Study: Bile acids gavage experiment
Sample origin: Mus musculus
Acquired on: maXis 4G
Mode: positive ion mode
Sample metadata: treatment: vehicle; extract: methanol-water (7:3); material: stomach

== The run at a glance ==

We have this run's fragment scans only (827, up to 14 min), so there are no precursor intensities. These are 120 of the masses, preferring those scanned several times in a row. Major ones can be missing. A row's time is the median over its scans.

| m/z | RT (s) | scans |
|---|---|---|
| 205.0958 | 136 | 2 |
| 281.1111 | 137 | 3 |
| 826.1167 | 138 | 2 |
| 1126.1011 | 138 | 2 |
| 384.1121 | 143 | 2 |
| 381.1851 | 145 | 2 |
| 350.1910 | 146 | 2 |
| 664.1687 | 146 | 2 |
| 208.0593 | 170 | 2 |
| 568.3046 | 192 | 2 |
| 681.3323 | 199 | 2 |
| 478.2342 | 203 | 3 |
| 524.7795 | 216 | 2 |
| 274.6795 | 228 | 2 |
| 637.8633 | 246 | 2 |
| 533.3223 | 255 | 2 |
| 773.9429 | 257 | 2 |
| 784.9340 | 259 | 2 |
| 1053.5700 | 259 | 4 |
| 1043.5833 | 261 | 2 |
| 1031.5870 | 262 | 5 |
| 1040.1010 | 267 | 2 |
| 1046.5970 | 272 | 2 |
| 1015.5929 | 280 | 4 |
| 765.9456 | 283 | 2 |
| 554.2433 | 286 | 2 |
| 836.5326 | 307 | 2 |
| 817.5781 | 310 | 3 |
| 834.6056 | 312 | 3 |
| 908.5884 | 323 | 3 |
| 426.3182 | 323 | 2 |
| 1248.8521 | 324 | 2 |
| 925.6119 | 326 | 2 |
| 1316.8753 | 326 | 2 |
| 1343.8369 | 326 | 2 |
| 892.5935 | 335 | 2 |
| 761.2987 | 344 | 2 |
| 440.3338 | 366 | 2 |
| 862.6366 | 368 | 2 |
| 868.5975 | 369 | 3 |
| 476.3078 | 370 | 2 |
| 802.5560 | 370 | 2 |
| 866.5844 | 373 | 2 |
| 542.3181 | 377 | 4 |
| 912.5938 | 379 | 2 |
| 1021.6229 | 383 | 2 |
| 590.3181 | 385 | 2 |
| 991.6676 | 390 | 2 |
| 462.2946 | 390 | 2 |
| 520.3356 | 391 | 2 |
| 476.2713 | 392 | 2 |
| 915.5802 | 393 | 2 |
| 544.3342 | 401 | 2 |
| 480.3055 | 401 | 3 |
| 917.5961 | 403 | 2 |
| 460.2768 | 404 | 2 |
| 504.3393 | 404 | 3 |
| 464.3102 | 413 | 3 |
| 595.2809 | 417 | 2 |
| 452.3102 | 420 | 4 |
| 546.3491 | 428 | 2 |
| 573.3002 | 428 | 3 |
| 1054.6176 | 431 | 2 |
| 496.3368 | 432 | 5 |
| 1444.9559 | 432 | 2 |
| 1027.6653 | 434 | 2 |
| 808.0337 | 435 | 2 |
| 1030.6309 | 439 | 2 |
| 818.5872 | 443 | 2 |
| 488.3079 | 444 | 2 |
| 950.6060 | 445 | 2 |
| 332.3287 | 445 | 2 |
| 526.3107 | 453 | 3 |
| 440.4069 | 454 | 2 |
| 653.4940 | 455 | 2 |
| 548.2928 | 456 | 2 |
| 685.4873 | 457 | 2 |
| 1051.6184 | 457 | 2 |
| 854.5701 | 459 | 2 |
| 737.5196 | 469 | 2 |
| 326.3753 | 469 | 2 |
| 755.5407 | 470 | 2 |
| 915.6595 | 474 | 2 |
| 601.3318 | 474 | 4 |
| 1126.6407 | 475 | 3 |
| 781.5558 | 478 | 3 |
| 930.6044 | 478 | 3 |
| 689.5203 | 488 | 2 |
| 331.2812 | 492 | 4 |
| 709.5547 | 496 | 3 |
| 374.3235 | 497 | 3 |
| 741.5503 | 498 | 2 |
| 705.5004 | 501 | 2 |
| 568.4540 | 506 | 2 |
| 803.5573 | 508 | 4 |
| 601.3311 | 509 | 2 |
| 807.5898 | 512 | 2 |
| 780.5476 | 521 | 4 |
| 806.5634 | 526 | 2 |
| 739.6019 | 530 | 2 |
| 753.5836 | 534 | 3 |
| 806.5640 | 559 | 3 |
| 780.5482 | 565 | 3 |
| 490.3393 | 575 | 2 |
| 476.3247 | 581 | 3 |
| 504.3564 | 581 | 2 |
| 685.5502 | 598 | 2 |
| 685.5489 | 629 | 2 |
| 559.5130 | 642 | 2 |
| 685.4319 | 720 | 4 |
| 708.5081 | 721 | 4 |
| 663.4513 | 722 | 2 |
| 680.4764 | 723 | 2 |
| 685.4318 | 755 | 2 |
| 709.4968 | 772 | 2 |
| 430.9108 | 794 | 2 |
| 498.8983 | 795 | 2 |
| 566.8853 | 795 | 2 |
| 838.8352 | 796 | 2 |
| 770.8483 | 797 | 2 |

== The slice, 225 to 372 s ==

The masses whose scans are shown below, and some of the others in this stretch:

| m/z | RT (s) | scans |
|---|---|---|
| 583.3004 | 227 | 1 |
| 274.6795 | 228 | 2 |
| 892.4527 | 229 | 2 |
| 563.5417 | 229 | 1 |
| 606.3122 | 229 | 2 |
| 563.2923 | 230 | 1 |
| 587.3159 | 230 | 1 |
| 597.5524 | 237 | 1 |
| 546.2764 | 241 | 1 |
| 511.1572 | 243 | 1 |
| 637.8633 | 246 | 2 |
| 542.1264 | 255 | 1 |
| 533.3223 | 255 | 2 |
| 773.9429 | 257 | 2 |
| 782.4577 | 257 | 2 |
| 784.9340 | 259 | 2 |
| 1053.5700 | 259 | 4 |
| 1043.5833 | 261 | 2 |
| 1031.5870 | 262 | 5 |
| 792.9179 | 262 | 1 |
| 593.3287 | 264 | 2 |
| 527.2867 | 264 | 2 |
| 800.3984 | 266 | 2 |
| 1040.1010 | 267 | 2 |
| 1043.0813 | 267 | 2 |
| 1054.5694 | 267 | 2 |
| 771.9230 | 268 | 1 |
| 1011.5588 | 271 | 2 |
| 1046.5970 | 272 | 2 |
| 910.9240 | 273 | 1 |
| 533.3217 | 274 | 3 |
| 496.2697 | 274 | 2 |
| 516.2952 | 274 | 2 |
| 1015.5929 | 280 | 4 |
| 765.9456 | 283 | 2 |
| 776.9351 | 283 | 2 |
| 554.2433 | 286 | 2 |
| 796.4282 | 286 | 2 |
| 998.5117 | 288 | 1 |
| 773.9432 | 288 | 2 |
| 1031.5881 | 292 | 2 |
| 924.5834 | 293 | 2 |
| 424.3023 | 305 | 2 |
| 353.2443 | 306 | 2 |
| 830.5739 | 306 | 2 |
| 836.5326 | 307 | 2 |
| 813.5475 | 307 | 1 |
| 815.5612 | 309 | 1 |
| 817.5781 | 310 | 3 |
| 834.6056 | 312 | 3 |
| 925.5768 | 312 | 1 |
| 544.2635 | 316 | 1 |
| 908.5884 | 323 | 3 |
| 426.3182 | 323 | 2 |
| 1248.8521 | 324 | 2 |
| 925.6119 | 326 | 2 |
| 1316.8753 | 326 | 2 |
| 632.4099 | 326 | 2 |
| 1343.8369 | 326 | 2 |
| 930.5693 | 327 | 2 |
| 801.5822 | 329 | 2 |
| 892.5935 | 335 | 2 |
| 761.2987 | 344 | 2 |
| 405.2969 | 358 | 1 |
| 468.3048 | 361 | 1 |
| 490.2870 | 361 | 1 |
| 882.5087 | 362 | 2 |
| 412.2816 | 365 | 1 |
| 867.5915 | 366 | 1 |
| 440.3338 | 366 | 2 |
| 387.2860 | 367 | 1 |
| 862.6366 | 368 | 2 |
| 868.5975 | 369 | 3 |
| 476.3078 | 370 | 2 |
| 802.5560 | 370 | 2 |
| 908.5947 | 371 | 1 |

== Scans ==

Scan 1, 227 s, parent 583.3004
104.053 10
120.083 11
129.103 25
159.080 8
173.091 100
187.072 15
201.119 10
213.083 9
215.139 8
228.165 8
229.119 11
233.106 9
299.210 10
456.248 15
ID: Small ions: 173.091 C7H13N2O3+, 129.103 C6H13N2O+.

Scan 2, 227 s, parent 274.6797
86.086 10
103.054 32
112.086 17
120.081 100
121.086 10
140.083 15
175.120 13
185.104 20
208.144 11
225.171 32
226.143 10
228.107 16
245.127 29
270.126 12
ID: No confident match or formula.

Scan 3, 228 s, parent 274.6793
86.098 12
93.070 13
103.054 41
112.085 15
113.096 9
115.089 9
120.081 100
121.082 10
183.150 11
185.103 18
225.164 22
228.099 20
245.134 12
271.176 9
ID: Not annotated.

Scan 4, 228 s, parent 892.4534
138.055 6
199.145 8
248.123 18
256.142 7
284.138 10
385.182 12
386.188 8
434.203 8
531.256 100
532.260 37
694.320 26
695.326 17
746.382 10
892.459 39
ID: Likely CC(C)C(N)C(=O)NC(C(=O)NC(Cc1ccc(O)cc1)C(=O)N1CCCC1C(=O)NC(Cc1c[nH]c2ccccc12)C(=O)NC(C(=O)NC(CCC(N)=O)C(=O)O)C(C)O)C(C)C or a close isomer (C44H61N9O11, [M+H]+). Estimated probability 0.75. Likely class: Polypeptides.
Peak assignments:
138.055 C7H8NO2+
248.123 C9H18N3O5+
284.138 C16H18N3O2+
695.326 C36H47N4O10+
892.459 precursor

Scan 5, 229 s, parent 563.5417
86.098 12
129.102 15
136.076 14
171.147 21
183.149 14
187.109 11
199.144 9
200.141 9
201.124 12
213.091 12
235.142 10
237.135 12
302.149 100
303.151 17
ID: Small ions: 136.076 C8H10NO+.

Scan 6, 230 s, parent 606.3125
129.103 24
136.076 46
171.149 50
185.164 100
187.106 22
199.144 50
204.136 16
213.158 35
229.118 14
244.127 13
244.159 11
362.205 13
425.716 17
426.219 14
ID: Ion formula probably C29H44N5O9+. This scan alone may not settle the call. Estimated probability 0.61.
Peak assignments:
136.076 C8H10NO+
171.149 C9H19N2O+
185.164 C10H21N2O+
199.144 C10H19N2O2+
229.118 C10H17N2O4+
362.205 C19H28N3O4+

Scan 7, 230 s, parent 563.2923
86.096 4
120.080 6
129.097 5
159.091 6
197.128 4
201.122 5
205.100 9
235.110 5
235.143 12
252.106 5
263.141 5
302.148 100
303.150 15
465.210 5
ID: Small ions: 159.091 C10H11N2+, 120.080 C8H10N+.

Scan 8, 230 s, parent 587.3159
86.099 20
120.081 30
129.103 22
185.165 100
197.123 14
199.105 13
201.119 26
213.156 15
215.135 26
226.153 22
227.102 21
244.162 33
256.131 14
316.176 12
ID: Small ions: 129.103 C6H13N2O+, 120.081 C8H10N+. Possible markers: 120.081 (phenylalanine immonium).

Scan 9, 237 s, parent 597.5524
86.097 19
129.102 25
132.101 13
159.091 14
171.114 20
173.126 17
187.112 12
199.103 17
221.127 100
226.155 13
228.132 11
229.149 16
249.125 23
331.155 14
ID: Formula candidates: C36H73N2O4+, score 0.28. Small ions: 159.091 C10H11N2+, 129.102 C6H13N2O+, 86.097 C5H12N+. Possible markers: 86.097 (leucine or isoleucine immonium).

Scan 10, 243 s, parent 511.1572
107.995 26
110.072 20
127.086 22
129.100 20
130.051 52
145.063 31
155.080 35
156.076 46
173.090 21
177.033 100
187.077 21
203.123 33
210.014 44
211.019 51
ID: Small ions: 156.076 C6H10N3O2+.

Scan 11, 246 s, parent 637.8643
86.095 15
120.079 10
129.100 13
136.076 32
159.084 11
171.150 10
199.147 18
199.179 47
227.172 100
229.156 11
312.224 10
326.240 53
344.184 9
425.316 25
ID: Small ions: 171.150 C9H19N2O+, 86.095 C5H12N+. Possible markers: 86.095 (leucine or isoleucine immonium).

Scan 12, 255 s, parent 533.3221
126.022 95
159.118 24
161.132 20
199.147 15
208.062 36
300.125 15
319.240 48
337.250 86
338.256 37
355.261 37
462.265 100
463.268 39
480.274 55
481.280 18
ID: Tentatively taurohyocholic acid, CC(CCC(=O)NCCS(=O)(=O)O)C1CCC2C3C(O)C(O)C4CC(O)CCC4(C)C3CCC12C (C26H45NO7S, [M+NH4]+). Estimated probability 0.67. Likely class: Steroids and steroid derivatives.
Peak assignments:
126.022 C2H8NO3S+
161.132 C12H17+
199.147 C15H19+
208.062 C13H8N2O+•
300.125 C14H22NO4S+
355.261 C24H35O2+
462.265 C26H40NO4S+
Ranked candidates for C26H45NO7S [M+NH4]+:
0.67 taurohyocholic acid, CC(CCC(=O)NCCS(=O)(=O)O)C1CCC2C3C(O)C(O)C4CC(O)CCC4(C)C3CCC12C
0.05 CC(CCC(=O)NCCS(=O)(=O)O)C1CCC2C3(O)CCC4CC(O)CCC4(C)C3CC(O)C12C
0.28 other

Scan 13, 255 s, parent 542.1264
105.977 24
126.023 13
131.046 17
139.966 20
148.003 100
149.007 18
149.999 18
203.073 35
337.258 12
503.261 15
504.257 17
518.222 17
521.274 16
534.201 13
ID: Ion formula probably C21H29NNaO12S+. Estimated probability 0.52.
Peak assignments:
105.977 CNO5+
131.046 C7H8NaO+
149.999 C5H5NNaOS+
203.073 C9H15O3S+

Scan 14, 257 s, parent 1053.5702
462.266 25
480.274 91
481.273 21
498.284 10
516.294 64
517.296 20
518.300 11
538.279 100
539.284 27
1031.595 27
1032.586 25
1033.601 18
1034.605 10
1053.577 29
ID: Comes out with scan 12, and the two masses fit one molecule, C26H45NO7S, as [M+NH4]+ there and [2M+Na]+ here. That would make the ion C52H90N2NaO14S2+.

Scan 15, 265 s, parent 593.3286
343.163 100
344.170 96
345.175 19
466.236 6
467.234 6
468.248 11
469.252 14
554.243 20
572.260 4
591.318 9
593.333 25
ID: C33H45N4O6+; most likely C33H44N4O6 as [M+H]+. No structure assigned. Estimated probability 0.86. Likely class: Tetrapyrroles and derivatives.
Peak assignments:
343.163 C19H23N2O4+
344.170 C14H24N4O6+•
466.236 C31H32NO3+
467.234 C30H31N2O3+
468.248 C26H34N3O5+
593.333 precursor
Ranked candidates for C33H44N4O6 [M+H]+:
0.12 CCC1=C(C)C(=O)NC1CC1=NC(=Cc2[nH]c(CC3NC(=O)C(CC)C3C)c(C)c2CCC(=O)O)C(CCC(=O)O)=C1C (in silico)
0.04 CCC=C(C)C(Cc1[nH]c(C=C2N=C(CC3NC(=O)C(C)=C3CC)C(C)=C2CCC(=O)O)c(CCC(=O)O)c1C)NC=O
0.84 other

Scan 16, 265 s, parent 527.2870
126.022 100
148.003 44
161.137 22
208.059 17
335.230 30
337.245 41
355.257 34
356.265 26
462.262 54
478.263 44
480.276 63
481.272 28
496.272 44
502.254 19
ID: No annotation.

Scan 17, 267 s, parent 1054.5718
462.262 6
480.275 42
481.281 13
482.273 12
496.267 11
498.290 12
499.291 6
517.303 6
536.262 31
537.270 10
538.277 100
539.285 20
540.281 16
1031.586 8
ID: Composition C52H90N2NaO14S2+; not identified further. The selected precursor is its M+1 isotope peak.

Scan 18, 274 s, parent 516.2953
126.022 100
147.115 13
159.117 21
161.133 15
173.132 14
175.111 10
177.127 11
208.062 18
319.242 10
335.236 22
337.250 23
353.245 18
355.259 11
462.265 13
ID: Formula C26H45NO7S, ion [M+H]+. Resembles taurohyocholic acid (CC(CCC(=O)NCCS(=O)(=O)O)C1CCC2C3C(O)C(O)C4CC(O)CCC4(C)C3CCC12C) but not peak for peak; possibly an isomer. Compound class: Steroids and steroid derivatives.
Peak assignments:
126.022 C2H8NO3S+
159.117 C12H15+
161.133 C12H17+
173.132 C13H17+
175.111 C12H15O+
177.127 C12H17O+
319.242 C24H31+

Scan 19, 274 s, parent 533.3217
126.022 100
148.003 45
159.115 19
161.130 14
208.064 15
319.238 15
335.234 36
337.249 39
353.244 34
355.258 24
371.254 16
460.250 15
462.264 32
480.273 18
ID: Comes out with scan 18, and the two masses fit one molecule, C26H45NO7S, as [M+H]+ there and [M+NH4]+ here. The ion is then C26H49N2O7S+.
Peak assignments:
126.022 C2H8NO3S+
208.064 C7H14NO4S+
319.238 C19H31N2O2+
335.234 C19H31N2O3+
337.249 C19H33N2O3+
353.244 C19H33N2O4+
355.258 C19H35N2O4+
371.254 C19H35N2O5+
460.250 C23H40O7S+•
Ranked candidates for C26H45NO7S [M+NH4]+:
0.14 taurohyocholic acid, CC(CCC(=O)NCCS(=O)(=O)O)C1CCC2C3C(O)C(O)C4CC(O)CCC4(C)C3CCC12C
0.08 CC(CCC(=O)NCCS(=O)(=O)O)C1CCC2C3(O)CCC4CC(O)CCC4(C)C3CC(O)C12C
0.04 CC(CCC(=O)NCCS(=O)(=O)O)C1CCC2C3C(O)CC4CC(O)CCC4(C)C3(O)CCC12C
0.04 CC(CCC(=O)NCCS(=O)(=O)O)C1CCC2(O)C3C(O)CC4CC(O)CCC4(C)C3CCC12C
0.03 Taurocholic acid, CC(CCC(=O)NCCS(=O)(=O)O)C1CCC2C3C(O)CC4CC(O)CCC4(C)C3CC(O)C12C
0.67 other

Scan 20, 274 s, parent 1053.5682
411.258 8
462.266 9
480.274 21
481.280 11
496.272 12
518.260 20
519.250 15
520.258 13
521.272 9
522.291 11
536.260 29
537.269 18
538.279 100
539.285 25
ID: This mass peaks at the same time as that of scan 12, and together they fit one molecule, C26H45NO7S, as [M+NH4]+ there and [2M+Na]+ here. So this ion is probably C52H90N2NaO14S2+.

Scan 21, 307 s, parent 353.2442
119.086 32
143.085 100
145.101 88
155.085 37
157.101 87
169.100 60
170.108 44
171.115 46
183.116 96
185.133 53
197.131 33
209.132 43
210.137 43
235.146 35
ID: Composition C24H33O2+; not identified further. Estimated probability 1.00. Likely class: Steroids and steroid derivatives. May be an in-source fragment.
Peak assignments:
119.086 C9H11+
143.085 C11H11+
145.101 C11H13+
155.085 C12H11+
157.101 C12H13+
170.108 C13H14+•
183.116 C14H15+
185.133 C14H17+
209.132 C16H17+

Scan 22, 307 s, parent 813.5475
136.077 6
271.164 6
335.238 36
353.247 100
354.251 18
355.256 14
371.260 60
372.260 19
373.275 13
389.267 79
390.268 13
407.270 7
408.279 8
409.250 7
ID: Composition C48H77O10+; not identified further. Estimated probability 1.00. Likely class: Steroids and steroid derivatives.
Peak assignments:
335.238 C24H31O+
353.247 C24H33O2+
373.275 C24H37O3+
389.267 C24H37O4+
409.250 C30H33O+

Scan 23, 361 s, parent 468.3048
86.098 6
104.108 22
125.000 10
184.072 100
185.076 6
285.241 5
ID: Lipid: LPC 14:0 (C22H46NO7P, [M+H]+). Branching and the place of the chain on the backbone are not determined.
Peak assignments:
104.108 C5H14NO+
125.000 C2H6O4P+
184.072 C5H15NO4P+
285.241 C17H33O3+

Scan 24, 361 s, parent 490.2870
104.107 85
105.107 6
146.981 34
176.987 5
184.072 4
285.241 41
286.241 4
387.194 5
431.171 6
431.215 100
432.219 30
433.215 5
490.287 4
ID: Comes out with scan 23, and the two masses fit one molecule, C22H46NO7P, as [M+H]+ there and [M+Na]+ here. So this ion is probably C22H46NNaO7P+.
Peak assignments:
104.107 C5H14NO+
146.981 C2H5NaO4P+
285.241 C17H33O3+
431.215 C19H37NaO7P+ (loss of C3H9N)
490.287 precursor

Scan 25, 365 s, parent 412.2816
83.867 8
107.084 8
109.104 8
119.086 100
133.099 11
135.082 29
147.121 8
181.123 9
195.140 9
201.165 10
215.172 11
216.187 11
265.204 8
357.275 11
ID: Composition C26H38NO3+; not identified further. Estimated probability 0.94.
Peak assignments:
119.086 C9H11+
216.187 C16H24+•

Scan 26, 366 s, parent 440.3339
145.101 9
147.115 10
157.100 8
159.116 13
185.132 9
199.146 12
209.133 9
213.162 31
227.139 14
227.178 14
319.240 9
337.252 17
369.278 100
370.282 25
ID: [M+NH4]+ of C25H42O5: Cholic Acid, Methyl Ester, COC(=O)CCC(C)C1CCC2C3C(O)CC4CC(O)CCC4(C)C3CC(O)C12C, or an isomer much like it. Estimated probability 0.90.
Peak assignments:
145.101 C11H13+
157.100 C12H13+
159.116 C12H15+
185.132 C14H17+
209.133 C16H17+
337.252 C24H33O+
369.278 C25H37O2+
Ranked candidates for C25H42O5 [M+NH4]+:
0.27 Cholic Acid, Methyl Ester, COC(=O)CCC(C)C1CCC2C3C(O)CC4CC(O)CCC4(C)C3CC(O)C12C
0.06 CC(CC(C)C1CCC2C3C(O)CC4CC(O)CCC4(C)C3CC(O)C12C)C(=O)O
0.03 COC(=O)CCC(C)C1CC(O)C2C3C(O)CC4CC(O)CCC4(C)C3CCC12C
0.64 other

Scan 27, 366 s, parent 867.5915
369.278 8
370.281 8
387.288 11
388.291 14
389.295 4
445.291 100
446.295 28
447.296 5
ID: Comes out with scan 26, and together they fit one molecule, C25H42O5, as [M+NH4]+ there and [2M+Na]+ here. So this ion is probably C50H84NaO10+.
Peak assignments:
369.278 C25H37O2+

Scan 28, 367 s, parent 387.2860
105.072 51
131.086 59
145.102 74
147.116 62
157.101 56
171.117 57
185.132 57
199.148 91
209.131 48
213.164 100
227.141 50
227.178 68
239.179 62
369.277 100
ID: Comes out with scan 26, and together they fit one molecule, C25H42O5, as [M+NH4]+ there and [M+H-2H2O]+ here. So this ion is probably C25H39O3+.
Peak assignments:
131.086 C10H11+
145.102 C11H13+
147.116 C11H15+
157.101 C12H13+
171.117 C13H15+
185.132 C14H17+
199.148 C15H19+
213.164 C16H21+
239.179 C18H23+
369.277 C25H37O2+ (loss of H2O)

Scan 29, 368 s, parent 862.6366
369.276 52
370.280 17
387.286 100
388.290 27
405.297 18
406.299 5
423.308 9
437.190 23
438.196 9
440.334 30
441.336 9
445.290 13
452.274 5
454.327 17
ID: Comes out with scan 26, and together they fit one molecule, C25H42O5, as [M+NH4]+ there and [2M+NH4]+ here. That would make the ion C50H88NO10+.

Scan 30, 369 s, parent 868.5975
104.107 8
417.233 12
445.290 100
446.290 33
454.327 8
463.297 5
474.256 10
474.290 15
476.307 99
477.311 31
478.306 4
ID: Ion formula probably C50H84NaO10+. The selected precursor is its M+1 isotope peak. Estimated probability 0.86.

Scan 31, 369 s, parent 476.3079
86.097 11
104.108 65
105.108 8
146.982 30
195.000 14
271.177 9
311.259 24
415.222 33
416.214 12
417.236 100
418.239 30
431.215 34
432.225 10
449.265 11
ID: Composition C22H48NNaO6P+; not identified further. This scan alone may not settle the call.

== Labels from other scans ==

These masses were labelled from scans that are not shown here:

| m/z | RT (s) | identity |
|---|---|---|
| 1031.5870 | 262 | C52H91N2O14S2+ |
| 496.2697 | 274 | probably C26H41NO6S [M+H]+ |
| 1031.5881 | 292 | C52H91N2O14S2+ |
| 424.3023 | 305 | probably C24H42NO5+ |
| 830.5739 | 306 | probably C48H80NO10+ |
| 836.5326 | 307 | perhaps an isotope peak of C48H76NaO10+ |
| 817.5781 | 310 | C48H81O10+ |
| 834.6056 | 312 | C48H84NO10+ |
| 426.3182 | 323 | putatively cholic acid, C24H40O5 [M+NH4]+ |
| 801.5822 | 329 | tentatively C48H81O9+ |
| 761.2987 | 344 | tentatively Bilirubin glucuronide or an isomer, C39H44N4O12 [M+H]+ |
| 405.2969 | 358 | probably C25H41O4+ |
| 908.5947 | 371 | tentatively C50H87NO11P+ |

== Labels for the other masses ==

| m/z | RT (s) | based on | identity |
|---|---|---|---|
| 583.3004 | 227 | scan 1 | unassigned |
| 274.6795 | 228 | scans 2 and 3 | unassigned |
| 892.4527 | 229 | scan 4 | likely CC(C)C(N)C(=O)NC(C(=O)NC(Cc1ccc(O)cc1)C(=O)N1CCCC1C(=O)NC(Cc1c[nH]c2ccccc12)C(=O)NC(C(=O)NC(CCC(N)=O)C(=O)O)C(C)O)C(C)C or an isomer, C44H61N9O11 [M+H]+ |
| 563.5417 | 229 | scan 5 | unassigned |
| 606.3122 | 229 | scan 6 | tentatively C29H44N5O9+ |
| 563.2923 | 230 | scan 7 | unassigned |
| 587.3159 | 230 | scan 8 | unassigned |
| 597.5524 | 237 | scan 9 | unassigned |
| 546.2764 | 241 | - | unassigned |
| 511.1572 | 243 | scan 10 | unassigned |
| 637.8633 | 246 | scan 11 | unassigned |
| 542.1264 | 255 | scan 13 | tentatively C21H29NNaO12S+ |
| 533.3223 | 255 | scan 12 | tentatively taurohyocholic acid, C26H45NO7S [M+NH4]+ |
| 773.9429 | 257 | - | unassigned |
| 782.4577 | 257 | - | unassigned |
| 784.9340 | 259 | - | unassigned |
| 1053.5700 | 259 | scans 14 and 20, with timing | probably [2M+Na]+ of the molecule that gives 533.3223 (tentatively taurohyocholic acid) |
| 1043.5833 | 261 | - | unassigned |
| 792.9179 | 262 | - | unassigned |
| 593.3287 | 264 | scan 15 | probably C33H44N4O6 [M+H]+ |
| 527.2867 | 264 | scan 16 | unassigned |
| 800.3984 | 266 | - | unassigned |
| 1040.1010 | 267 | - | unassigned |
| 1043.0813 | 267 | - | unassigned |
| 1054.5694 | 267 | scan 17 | perhaps an isotope peak of C52H90N2NaO14S2+ |
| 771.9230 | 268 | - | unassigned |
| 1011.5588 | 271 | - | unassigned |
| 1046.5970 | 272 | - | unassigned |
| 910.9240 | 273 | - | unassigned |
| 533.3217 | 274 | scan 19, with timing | probably [M+NH4]+ of the molecule that gives 516.2952 (tentatively taurohyocholic acid or an isomer) |
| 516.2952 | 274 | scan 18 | tentatively taurohyocholic acid or an isomer, C26H45NO7S [M+H]+ |
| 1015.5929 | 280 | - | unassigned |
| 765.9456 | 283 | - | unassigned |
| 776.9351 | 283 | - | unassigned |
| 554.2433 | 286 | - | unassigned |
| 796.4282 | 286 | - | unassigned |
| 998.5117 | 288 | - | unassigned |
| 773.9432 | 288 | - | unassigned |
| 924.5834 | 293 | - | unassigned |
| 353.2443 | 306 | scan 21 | C24H33O2+ |
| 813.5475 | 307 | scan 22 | C48H77O10+ |
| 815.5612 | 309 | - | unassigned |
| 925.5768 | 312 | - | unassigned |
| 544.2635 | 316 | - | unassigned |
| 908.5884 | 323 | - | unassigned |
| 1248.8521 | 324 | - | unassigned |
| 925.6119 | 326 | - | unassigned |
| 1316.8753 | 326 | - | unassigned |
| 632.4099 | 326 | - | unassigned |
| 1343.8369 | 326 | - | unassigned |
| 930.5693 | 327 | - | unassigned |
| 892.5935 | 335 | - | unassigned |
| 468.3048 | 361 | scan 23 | LPC 14:0, C22H46NO7P [M+H]+ |
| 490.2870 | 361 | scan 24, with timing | probably [M+Na]+ of the molecule that gives 468.3048 (LPC 14:0) |
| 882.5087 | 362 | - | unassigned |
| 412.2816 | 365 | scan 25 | C26H38NO3+ |
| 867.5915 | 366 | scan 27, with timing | probably [2M+Na]+ of the molecule that gives 440.3338 (Cholic Acid, Methyl Ester or an isomer) |
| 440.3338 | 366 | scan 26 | Cholic Acid, Methyl Ester or an isomer, C25H42O5 [M+NH4]+ |
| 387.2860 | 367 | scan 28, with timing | probably [M+H-2H2O]+ of the molecule that gives 440.3338 (Cholic Acid, Methyl Ester or an isomer) |
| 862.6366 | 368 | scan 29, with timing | probably [2M+NH4]+ of the molecule that gives 440.3338 (Cholic Acid, Methyl Ester or an isomer) |
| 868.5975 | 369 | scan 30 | perhaps an isotope peak of C50H84NaO10+ |
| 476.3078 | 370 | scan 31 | probably C22H48NNaO6P+ |
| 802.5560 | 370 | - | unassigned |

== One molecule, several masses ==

- At 255 s, 2 masses probably come from one molecule, tentatively taurohyocholic acid (C26H45NO7S): 533.3223 [M+NH4]+ and 1053.5700 [2M+Na]+.
- At 274 s, 2 masses probably come from one molecule, tentatively taurohyocholic acid or an isomer (C26H45NO7S): 516.2952 [M+H]+ and 533.3217 [M+NH4]+.
- At 361 s, 2 masses probably come from one molecule, LPC 14:0 (C22H46NO7P): 468.3048 [M+H]+ and 490.2870 [M+Na]+.
- At 366 s, 4 masses probably come from one molecule, Cholic Acid, Methyl Ester or an isomer (C25H42O5): 440.3338 [M+NH4]+, 387.2860 [M+H-2H2O]+, 867.5915 [2M+Na]+ and 862.6366 [2M+NH4]+.